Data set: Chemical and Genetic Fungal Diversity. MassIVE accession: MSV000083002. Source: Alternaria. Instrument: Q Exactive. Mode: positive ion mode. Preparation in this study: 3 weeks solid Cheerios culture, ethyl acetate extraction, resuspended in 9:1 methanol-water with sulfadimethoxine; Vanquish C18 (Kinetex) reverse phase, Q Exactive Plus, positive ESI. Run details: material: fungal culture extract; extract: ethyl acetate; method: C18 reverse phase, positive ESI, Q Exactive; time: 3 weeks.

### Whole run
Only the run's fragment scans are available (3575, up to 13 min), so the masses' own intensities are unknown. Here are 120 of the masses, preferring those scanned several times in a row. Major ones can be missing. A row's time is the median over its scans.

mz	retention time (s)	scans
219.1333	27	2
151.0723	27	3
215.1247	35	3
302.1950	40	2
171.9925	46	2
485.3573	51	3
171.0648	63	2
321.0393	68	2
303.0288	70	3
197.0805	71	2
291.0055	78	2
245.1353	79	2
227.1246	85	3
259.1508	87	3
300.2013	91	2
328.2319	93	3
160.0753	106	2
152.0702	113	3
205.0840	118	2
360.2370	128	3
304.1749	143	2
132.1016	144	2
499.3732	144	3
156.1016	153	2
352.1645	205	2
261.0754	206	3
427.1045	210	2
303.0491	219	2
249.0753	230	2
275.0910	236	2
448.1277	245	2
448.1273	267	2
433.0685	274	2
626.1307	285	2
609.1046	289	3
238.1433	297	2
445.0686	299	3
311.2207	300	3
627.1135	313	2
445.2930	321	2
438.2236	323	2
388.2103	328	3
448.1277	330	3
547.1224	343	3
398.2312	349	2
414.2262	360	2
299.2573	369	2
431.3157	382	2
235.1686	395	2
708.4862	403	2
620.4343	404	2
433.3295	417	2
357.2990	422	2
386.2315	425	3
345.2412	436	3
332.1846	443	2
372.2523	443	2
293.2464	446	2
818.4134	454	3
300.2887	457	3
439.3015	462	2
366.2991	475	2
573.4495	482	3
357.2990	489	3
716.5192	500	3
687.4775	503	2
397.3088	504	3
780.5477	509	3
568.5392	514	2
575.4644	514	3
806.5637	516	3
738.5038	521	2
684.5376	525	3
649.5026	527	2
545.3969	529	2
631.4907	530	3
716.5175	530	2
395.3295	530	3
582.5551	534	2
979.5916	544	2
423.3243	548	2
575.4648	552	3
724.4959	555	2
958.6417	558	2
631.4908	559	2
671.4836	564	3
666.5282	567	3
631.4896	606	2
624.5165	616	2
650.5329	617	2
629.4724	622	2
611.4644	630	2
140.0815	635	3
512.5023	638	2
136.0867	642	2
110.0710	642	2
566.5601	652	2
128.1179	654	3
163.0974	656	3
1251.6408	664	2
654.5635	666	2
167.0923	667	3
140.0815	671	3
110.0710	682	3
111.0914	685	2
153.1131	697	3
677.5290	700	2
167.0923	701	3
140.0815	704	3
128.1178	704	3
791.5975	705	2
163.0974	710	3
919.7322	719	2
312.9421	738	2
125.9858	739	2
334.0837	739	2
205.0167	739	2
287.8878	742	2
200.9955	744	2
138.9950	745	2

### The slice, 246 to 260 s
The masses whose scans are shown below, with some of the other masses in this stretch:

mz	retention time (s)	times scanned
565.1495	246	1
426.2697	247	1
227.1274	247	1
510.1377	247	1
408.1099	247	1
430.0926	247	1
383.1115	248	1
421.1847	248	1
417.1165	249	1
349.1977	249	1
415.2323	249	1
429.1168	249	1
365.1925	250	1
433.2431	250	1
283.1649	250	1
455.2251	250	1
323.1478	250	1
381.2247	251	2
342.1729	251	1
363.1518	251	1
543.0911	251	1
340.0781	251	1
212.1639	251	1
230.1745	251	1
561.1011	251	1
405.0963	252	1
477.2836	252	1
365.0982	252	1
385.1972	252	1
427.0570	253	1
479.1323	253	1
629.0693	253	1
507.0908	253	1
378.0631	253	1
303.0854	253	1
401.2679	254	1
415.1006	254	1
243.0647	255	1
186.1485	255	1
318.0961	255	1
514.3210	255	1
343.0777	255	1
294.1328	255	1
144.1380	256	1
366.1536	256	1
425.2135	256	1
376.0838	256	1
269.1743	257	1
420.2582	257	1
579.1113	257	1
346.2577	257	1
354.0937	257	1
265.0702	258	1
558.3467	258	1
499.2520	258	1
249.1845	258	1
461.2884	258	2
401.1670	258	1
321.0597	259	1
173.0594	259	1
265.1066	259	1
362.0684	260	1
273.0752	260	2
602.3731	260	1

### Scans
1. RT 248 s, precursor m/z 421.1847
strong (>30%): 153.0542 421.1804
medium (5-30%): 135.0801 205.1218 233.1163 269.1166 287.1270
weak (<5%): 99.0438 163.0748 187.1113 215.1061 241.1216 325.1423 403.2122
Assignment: Tentative formulas, best first: C22H29O8+ 0.76. The first would be C22H28O8 as [M+H]+. Assuming C22H29O8+: fragment formulas: 325.1423 C20H21O4+, 287.1270 C17H19O4+, 269.1166 C17H17O3+, 241.1216 C16H17O2+, 233.1163 C14H17O3+, 215.1061 C14H15O2+, 205.1218 C13H17O2+, 187.1113 C13H15O+, 163.0748 C10H11O2+, 153.0542 C8H9O3+, 135.0801 C9H11O+, 99.0438 C5H7O2+.

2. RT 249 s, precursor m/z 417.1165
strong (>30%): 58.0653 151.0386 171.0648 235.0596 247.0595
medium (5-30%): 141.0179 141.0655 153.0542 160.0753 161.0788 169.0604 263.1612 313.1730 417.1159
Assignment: C21H21O9+; most likely C21H20O9 as [M+H]+. No structure assigned.
Peak formulas, by exact mass: 417.1159: C21H21O9+ (precursor); 247.0595: C13H11O5+; 235.0596: C12H11O5+; 171.0648: C8H11O4+; 153.0542: C8H9O3+; 151.0386: C8H7O3+; 141.0179: C6H5O4+

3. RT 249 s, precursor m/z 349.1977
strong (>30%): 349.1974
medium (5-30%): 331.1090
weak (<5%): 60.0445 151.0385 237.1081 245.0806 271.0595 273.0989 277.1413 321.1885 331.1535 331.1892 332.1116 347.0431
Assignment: Tentative composition C18H30NaO5+. A better scan would help confirm this.

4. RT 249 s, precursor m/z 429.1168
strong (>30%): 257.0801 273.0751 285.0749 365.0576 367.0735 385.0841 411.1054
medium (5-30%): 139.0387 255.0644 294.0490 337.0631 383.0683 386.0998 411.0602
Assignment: C22H21O9+; most likely C22H20O9 as [M+H]+. No structure assigned.
Peak formulas, by exact mass: 411.1054: C22H19O8+ loss of H2O; 386.0998: C20H18O8+•; 285.0749: C16H13O5+; 273.0751: C15H13O5+; 257.0801: C15H13O4+; 255.0644: C15H11O4+; 139.0387: C7H7O3+

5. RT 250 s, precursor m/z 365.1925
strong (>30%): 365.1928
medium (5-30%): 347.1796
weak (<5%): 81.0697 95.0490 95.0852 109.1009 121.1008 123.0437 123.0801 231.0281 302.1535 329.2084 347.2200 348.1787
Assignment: Tentative composition C18H30NaO6+.
Peak formulas, by exact mass: 365.1928: C18H30NaO6+ (precursor); 123.0801: C8H11O+; 123.0437: C7H7O2+; 109.1009: C8H13+; 95.0852: C7H11+; 95.0490: C6H7O+; 81.0697: C6H9+

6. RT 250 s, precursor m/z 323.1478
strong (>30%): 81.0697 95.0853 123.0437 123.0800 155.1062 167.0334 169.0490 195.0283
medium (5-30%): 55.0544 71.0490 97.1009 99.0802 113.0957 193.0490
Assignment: [M+H]+ of C17H22O6; best candidate, uncertain: COC1CCCC(C)OC(=O)Cc2cc(O)cc(O)c2C(=O)C1.
Peak formulas, by exact mass: 195.0283: C9H7O5+; 193.0490: C10H9O4+; 169.0490: C8H9O4+; 167.0334: C8H7O4+; 155.1062: C9H15O2+; 123.0800: C8H11O+; 123.0437: C7H7O2+; 113.0957: C7H13O+; 99.0802: C6H11O+; 97.1009: C7H13+; 95.0853: C7H11+; 81.0697: C6H9+; 71.0490: C4H7O+; 55.0544: C4H7+
Structure candidates for C17H22O6 [M+H]+, most likely first: COC1CCCC(C)OC(=O)Cc2cc(O)cc(O)c2C(=O)C1: 0.58; COC1CCC(=O)c2c(O)cc(O)cc2CC(=O)OC(C)CC1: 0.05; other: 0.37

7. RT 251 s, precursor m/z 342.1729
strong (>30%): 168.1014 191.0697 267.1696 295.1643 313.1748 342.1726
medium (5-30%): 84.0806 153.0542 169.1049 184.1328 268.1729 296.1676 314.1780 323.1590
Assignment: Small ions: 153.0542 C8H9O3+, 84.0806 C5H10N+. Often a marker: 84.0806 (lysine or pipecolate immonium); isomers are possible.

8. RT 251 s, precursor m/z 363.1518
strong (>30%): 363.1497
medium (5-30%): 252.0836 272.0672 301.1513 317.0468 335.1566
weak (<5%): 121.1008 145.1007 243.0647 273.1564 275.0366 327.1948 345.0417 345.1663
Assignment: Neutral losses: CO to 335.1566. Small ions: 145.1007 C11H13+.

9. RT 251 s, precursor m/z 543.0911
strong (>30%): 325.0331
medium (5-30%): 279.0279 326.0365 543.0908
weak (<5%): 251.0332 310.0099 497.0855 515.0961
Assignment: Tentative formulas, best first: C29H19O11+ 0.87.

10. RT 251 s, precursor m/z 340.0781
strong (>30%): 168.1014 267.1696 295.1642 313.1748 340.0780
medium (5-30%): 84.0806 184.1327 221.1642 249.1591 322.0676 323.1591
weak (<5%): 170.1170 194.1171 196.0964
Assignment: The ion is C16H15NNaO6+. This ion alone may not settle the call. Some main peaks are unassigned, so the spectrum may be mixed.

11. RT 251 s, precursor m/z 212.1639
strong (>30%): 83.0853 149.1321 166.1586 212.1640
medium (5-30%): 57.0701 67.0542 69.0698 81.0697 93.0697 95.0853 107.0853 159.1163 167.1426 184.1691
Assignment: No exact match. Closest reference: Dodecanedioic acid, O=C(O)CCCCCCCCCCC(=O)O ([M+H-H2O]+ 213.1485), shifted by -0.9840 (+HN -O). (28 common, 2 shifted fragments) That gives C12H22NO2+. Treat the relationship as a lead only.
Peak formulas, by exact mass: 212.1640: C12H22NO2+ (precursor); 167.1426: C11H19O+ loss of CH3NO; 166.1586: C11H20N+ loss of CH2O2; 159.1163: C12H15+ loss of 2 H2O + NH3; 149.1321: C11H17+ loss of CH5NO2; 107.0853: C8H11+; 95.0853: C7H11+; 93.0697: C7H9+; 83.0853: C6H11+; 81.0697: C6H9+; 69.0698: C5H9+; 67.0542: C5H7+; 57.0701: C4H9+

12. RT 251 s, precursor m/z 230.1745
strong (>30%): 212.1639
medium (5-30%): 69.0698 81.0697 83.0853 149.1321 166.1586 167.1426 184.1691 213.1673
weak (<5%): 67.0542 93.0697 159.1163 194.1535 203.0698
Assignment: C12H24NO3+; most likely C12H23NO3 as [M+H]+. No structure assigned. Likely class: Fatty Acyls.
Peak formulas, by exact mass: 212.1639: C12H22NO2+ loss of H2O; 194.1535: C12H20NO+ loss of 2 H2O; 184.1691: C11H22NO+ loss of CH2O2; 167.1426: C11H19O+ loss of CH5NO2; 166.1586: C11H20N+ loss of CH2O2 + H2O; 149.1321: C11H17+; 93.0697: C7H9+; 83.0853: C6H11+; 81.0697: C6H9+; 69.0698: C5H9+
Structure candidates for C12H23NO3 [M+H]+, most likely first: 12-amino-12-oxododecanoic acid, NC(=O)CCCCCCCCCCC(=O)O (in silico): 0.21; other: 0.79

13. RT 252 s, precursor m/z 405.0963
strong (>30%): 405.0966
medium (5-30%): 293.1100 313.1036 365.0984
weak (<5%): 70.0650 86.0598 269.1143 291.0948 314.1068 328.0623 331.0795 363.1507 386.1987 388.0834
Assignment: C18H22NaO7S+; most likely C18H22O7S as [M+Na]+. No structure assigned. A better scan would help confirm this.
Peak formulas, by exact mass: 405.0966: C18H22NaO7S+ (precursor); 313.1036: C16H18NaO5+ loss of C2H4O2S; 269.1143: C15H18NaO3+
Structure candidates for C18H22O7S [M+Na]+, most likely first: CC1CCCC(SCC(=O)O)CC(=O)c2c(O)cc(O)cc2CC(=O)O1 (in silico): 0.14; other: 0.86

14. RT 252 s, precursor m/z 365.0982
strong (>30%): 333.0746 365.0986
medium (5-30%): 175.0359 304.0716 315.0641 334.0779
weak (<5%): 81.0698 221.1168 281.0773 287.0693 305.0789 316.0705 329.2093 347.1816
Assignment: Tentative composition C19H18NaO6+.

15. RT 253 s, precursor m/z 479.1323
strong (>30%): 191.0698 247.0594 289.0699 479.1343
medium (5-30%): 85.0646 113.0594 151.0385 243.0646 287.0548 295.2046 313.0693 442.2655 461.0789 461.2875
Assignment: Tentative formulas, best first: C26H23O9+ 0.74. Assuming C26H23O9+: fragments: 313.0693 C17H13O6+, 289.0699 C15H13O6+, 287.0548 C15H11O6+, 247.0594 C13H11O5+, 243.0646 C14H11O4+, 191.0698 C11H11O3+, 151.0385 C8H7O3+, 113.0594 C6H9O2+, 85.0646 C5H9O+.

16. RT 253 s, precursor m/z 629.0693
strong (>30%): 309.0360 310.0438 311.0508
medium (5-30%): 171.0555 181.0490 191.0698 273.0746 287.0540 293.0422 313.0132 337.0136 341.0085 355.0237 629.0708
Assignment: Tentative composition C30H22NaO12S+.
Peak formulas, by exact mass: 629.0708: C30H22NaO12S+ (precursor); 341.0085: C15H10NaO6S+; 337.0136: C16H10NaO5S+; 287.0540: C15H11O6+; 273.0746: C15H13O5+; 191.0698: C11H11O3+; 181.0490: C9H9O4+

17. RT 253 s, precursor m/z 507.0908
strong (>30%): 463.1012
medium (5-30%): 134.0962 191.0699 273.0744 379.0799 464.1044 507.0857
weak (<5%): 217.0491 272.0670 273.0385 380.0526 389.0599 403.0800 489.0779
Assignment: Tentative composition C26H19O11+.
Peak formulas, by exact mass: 507.0857: C26H19O11+ (precursor); 463.1012: C25H19O9+ loss of CO2; 379.0799: C21H15O7+; 273.0744: C15H13O5+; 273.0385: C14H9O6+; 191.0699: C11H11O3+

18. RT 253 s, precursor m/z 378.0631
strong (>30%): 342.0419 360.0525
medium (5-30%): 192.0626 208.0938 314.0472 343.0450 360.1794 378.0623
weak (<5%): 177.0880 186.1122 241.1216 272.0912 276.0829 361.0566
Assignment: Tentative composition C17H16NO7S+.
Peak formulas, by exact mass: 378.0623: C17H16NO7S+ (precursor); 360.0525: C17H14NO6S+ loss of H2O; 342.0419: C17H12NO5S+ loss of 2 H2O; 314.0472: C16H12NO4S+ loss of CH2O2 + H2O

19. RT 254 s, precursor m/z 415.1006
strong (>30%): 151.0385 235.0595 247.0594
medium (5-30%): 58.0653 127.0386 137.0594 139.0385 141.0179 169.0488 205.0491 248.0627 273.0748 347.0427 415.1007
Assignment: C21H19O9+; most likely C21H18O9 as [M+H]+. No structure assigned.
Peak formulas, by exact mass: 415.1007: C21H19O9+ (precursor); 273.0748: C15H13O5+; 247.0594: C13H11O5+; 235.0595: C12H11O5+; 205.0491: C11H9O4+; 169.0488: C8H9O4+; 151.0385: C8H7O3+; 141.0179: C6H5O4+; 139.0385: C7H7O3+; 137.0594: C8H9O2+; 127.0386: C6H7O3+

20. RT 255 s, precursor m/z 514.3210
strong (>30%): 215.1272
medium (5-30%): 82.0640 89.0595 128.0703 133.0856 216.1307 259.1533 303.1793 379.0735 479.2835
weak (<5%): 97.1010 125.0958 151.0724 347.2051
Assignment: C23H48NO11+; most likely C23H44O11 as [M+NH4]+. No structure assigned.
Peak formulas, by exact mass: 479.2835: C23H43O10+ loss of H2O + NH3; 259.1533: C13H23O5+; 215.1272: C11H19O4+; 133.0856: C6H13O3+; 125.0958: C8H13O+; 89.0595: C4H9O2+
Structure candidates for C23H44O11 [M+NH4]+, most likely first: O=C(O)CCCCCCCC(=O)OCCOCCOCCOCCOCCOCCOCCO (in silico): 0.15; O=C(CCCCCCCC(=O)OCCOCCOCCOCCO)OCCOCCOCCO (in silico): 0.07; other: 0.78

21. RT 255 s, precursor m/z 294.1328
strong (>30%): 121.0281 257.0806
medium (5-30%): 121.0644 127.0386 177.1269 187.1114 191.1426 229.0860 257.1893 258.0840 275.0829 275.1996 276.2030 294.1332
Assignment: Tentative composition C15H20NO5+. A better scan would help confirm this.
Peak formulas, by exact mass: 294.1332: C15H20NO5+ (precursor); 229.0860: C14H13O3+; 191.1426: C13H19O+; 187.1114: C13H15O+; 177.1269: C12H17O+; 127.0386: C6H7O3+; 121.0644: C8H9O+; 121.0281: C7H5O2+

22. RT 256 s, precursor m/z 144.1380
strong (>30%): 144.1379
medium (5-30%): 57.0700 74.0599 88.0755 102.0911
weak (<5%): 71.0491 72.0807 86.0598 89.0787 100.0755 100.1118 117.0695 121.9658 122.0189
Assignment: The ion is C8H18NO+. A better scan would help confirm this.
Peak formulas, by exact mass: 144.1379: C8H18NO+ (precursor); 102.0911: C5H12NO+ loss of C3H6; 100.1118: C6H14N+ loss of C2H4O; 100.0755: C5H10NO+ loss of C3H8; 88.0755: C4H10NO+ loss of C4H8; 74.0599: C3H8NO+ loss of C5H10; 72.0807: C4H10N+ loss of C4H8O; 71.0491: C4H7O+ loss of C4H11N; 57.0700: C4H9+ loss of C4H9NO

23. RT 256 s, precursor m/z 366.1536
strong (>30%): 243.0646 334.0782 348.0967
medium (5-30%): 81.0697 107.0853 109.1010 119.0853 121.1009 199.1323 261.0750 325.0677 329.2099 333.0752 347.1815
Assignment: Tentative composition C18H24NO7+.

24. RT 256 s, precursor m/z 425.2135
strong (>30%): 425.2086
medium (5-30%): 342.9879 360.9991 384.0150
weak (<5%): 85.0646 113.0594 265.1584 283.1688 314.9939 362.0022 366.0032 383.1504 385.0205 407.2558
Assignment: Small ions: 113.0594 C6H9O2+, 85.0646 C5H9O+.

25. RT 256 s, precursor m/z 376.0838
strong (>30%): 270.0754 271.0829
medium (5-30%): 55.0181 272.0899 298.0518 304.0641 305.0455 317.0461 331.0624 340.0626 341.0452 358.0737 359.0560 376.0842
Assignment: C18H18NO6S+; most likely C18H17NO6S as [M+H]+. No structure assigned.
Peak formulas, by exact mass: 376.0842: C18H18NO6S+ (precursor); 358.0737: C18H16NO5S+ loss of H2O; 340.0626: C18H14NO4S+ loss of 2 H2O; 331.0624: C17H15O5S+ loss of CH3NO; 317.0461: C16H13O5S+ loss of C2H5NO; 304.0641: C15H14NO4S+ loss of C3H4O2; 298.0518: C16H12NO3S+ loss of C2H6O3; 271.0829: C15H13NO4+•; 270.0754: C15H12NO4+; 55.0181: C3H3O+

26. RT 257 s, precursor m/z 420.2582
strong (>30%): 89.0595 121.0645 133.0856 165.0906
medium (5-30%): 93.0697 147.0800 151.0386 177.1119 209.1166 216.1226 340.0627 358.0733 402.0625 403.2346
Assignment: [M+NH4]+ of C20H34O8, probably OCCOCCOCCOCCOCCOCCOCCOc1ccccc1. Likely class: Phenol ethers.
Peak formulas, by exact mass: 216.1226: C10H18NO4+; 209.1166: C12H17O3+ (*CCOCCOCCOc1ccccc1); 177.1119: C8H17O4+ (*CCOCCOCCOCCO); 165.0906: C10H13O2+ (*CCOCCOc1ccccc1); 151.0386: C8H7O3+; 147.0800: C10H11O+; 133.0856: C6H13O3+ (*CCOCCOCCO); 121.0645: C8H9O+ (*CCOc1ccccc1); 93.0697: C7H9+; 89.0595: C4H9O2+ (*CCOCCO)
Structure candidates for C20H34O8 [M+NH4]+, most likely first: OCCOCCOCCOCCOCCOCCOCCOc1ccccc1: 0.76; other: 0.24

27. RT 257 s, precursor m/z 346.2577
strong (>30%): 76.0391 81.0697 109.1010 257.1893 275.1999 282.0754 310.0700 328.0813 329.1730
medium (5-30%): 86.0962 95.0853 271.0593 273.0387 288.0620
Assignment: Tentative composition C18H36NO5+.
Peak formulas, by exact mass: 275.1999: C18H27O2+; 257.1893: C18H25O+; 109.1010: C8H13+; 95.0853: C7H11+; 81.0697: C6H9+

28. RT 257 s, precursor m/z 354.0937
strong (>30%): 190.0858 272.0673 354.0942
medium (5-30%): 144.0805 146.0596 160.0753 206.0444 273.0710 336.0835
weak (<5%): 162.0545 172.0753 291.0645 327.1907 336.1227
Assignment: Tentative composition C17H17NNaO6+. A better scan would help confirm this.
Peak formulas, by exact mass: 354.0942: C17H17NNaO6+ (precursor); 336.0835: C17H15NNaO5+ loss of H2O; 206.0444: C10H8NO4+; 190.0858: C11H12NO2+; 172.0753: C11H10NO+; 162.0545: C9H8NO2+; 160.0753: C10H10NO+; 146.0596: C9H8NO+; 144.0805: C10H10N+

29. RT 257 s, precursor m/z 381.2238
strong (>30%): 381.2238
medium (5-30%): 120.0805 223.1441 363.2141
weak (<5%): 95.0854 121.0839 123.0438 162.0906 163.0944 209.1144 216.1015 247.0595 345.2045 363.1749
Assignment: Neutral losses: H2O to 363.2141. Small ions: 123.0438 C7H7O2+, 120.0805 C8H10N+, 95.0854 C7H11+. Often a marker: 120.0805 (phenylalanine immonium); isomers are possible.

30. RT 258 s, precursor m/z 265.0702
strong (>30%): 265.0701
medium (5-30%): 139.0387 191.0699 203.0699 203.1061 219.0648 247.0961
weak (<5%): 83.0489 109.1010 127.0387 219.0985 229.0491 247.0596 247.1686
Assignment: C13H13O6+; most likely C13H12O6 as [M+H]+. No structure assigned.
Peak formulas, by exact mass: 265.0701: C13H13O6+ (precursor); 247.0596: C13H11O5+ loss of H2O; 229.0491: C13H9O4+ loss of 2 H2O; 219.0648: C12H11O4+ loss of CH2O2; 203.0699: C12H11O3+ loss of CH2O3; 191.0699: C11H11O3+ loss of C2H2O3; 139.0387: C7H7O3+; 127.0387: C6H7O3+; 83.0489: C5H7O+

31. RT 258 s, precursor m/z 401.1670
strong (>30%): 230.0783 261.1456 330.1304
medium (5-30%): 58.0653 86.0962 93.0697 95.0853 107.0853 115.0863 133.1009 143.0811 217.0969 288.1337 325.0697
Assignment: C19H26N2NaO6+; most likely C19H26N2O6 as [M+Na]+. No structure assigned. A better scan would help confirm this.
Peak formulas, by exact mass: 330.1304: C16H21NNaO5+ loss of C3H5NO; 261.1456: C14H22NaO3+; 230.0783: C11H13NNaO3+; 217.0969: C12H13N2O2+; 143.0811: C6H11N2O2+; 133.1009: C10H13+; 115.0863: C5H11N2O+; 107.0853: C8H11+; 95.0853: C7H11+; 93.0697: C7H9+; 86.0962: C5H12N+; 58.0653: C3H8N+

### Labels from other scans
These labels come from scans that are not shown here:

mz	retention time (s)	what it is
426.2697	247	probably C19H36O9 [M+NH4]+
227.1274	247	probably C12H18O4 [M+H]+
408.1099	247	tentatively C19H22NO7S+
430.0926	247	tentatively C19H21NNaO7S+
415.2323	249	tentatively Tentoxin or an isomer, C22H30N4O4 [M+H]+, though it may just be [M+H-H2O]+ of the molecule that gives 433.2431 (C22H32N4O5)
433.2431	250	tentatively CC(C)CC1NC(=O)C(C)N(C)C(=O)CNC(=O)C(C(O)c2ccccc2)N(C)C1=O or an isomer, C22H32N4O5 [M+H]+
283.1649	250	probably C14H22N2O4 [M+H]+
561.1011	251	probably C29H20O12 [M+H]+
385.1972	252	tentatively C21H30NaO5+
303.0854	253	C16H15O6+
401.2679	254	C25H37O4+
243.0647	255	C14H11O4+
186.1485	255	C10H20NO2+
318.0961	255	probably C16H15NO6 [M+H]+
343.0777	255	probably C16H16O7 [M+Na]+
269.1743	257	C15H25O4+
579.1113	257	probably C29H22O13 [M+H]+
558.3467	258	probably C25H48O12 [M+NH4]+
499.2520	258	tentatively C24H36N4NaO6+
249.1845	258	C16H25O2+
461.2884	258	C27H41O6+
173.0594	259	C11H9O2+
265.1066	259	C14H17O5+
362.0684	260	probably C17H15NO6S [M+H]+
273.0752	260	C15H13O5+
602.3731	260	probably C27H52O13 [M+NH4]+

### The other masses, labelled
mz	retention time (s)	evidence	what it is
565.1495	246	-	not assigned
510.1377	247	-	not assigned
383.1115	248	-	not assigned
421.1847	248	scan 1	not assigned
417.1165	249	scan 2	probably C21H20O9 [M+H]+
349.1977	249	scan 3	tentatively C18H30NaO5+
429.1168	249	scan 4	probably C22H20O9 [M+H]+
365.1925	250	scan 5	tentatively C18H30NaO6+
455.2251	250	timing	probably [M+Na]+ of the molecule that gives 433.2431 (C22H32N4O5)
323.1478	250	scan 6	tentatively COC1CCCC(C)OC(=O)Cc2cc(O)cc(O)c2C(=O)C1, C17H22O6 [M+H]+
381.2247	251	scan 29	not assigned
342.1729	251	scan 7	not assigned
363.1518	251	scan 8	not assigned
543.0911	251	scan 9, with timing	probably [M+H-H2O]+ of the molecule that gives 561.1011 (C29H20O12)
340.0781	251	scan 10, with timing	probably [M+Na]+ of the molecule that gives 318.0961 (C16H15NO6)
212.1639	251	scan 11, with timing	probably [M+H-H2O]+ of the molecule that gives 230.1745 (C12H23NO3)
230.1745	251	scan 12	probably C12H23NO3 [M+H]+
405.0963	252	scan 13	probably C18H22O7S [M+Na]+
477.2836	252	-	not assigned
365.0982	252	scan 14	tentatively C19H18NaO6+
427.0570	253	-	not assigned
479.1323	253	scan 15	not assigned
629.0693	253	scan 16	tentatively C30H22NaO12S+
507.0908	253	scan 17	tentatively C26H19O11+
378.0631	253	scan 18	tentatively C17H16NO7S+
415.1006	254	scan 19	probably C21H18O9 [M+H]+
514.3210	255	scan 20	probably C23H44O11 [M+NH4]+
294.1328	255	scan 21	tentatively C15H20NO5+
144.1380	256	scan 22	probably C8H18NO+
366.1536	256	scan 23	tentatively C18H24NO7+
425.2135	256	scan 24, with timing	probably [M+Na]+ of the molecule that gives 420.2582 (likely OCCOCCOCCOCCOCCOCCOCCOc1ccccc1), usually a lab contaminant
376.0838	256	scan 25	probably C18H17NO6S [M+H]+
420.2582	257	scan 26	likely OCCOCCOCCOCCOCCOCCOCCOc1ccccc1, C20H34O8 [M+NH4]+, usually a lab contaminant
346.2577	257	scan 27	tentatively C18H36NO5+
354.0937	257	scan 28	tentatively C17H17NNaO6+
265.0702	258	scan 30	probably C13H12O6 [M+H]+
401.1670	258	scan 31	probably C19H26N2O6 [M+Na]+
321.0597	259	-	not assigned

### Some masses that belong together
- At 250 s, 2 masses probably come from one molecule, tentatively CC(C)CC1NC(=O)C(C)N(C)C(=O)CNC(=O)C(C(O)c2ccccc2)N(C)C1=O or an isomer (C22H32N4O5): 433.2431 [M+H]+ and 455.2251 [M+Na]+.
- At 251 s, 2 masses probably come from one molecule, C12H23NO3: 230.1745 [M+H]+ and 212.1639 [M+H-H2O]+.
- At 251 s, 2 masses probably come from one molecule, C29H20O12: 561.1011 [M+H]+ and 543.0911 [M+H-H2O]+.
- At 255 s, 2 masses probably come from one molecule, C16H15NO6: 318.0961 [M+H]+ and 340.0781 [M+Na]+.
- At 257 s, 2 masses probably come from one molecule, likely OCCOCCOCCOCCOCCOCCOCCOc1ccccc1 (C20H34O8), usually a lab contaminant: 420.2582 [M+NH4]+ and 425.2135 [M+Na]+.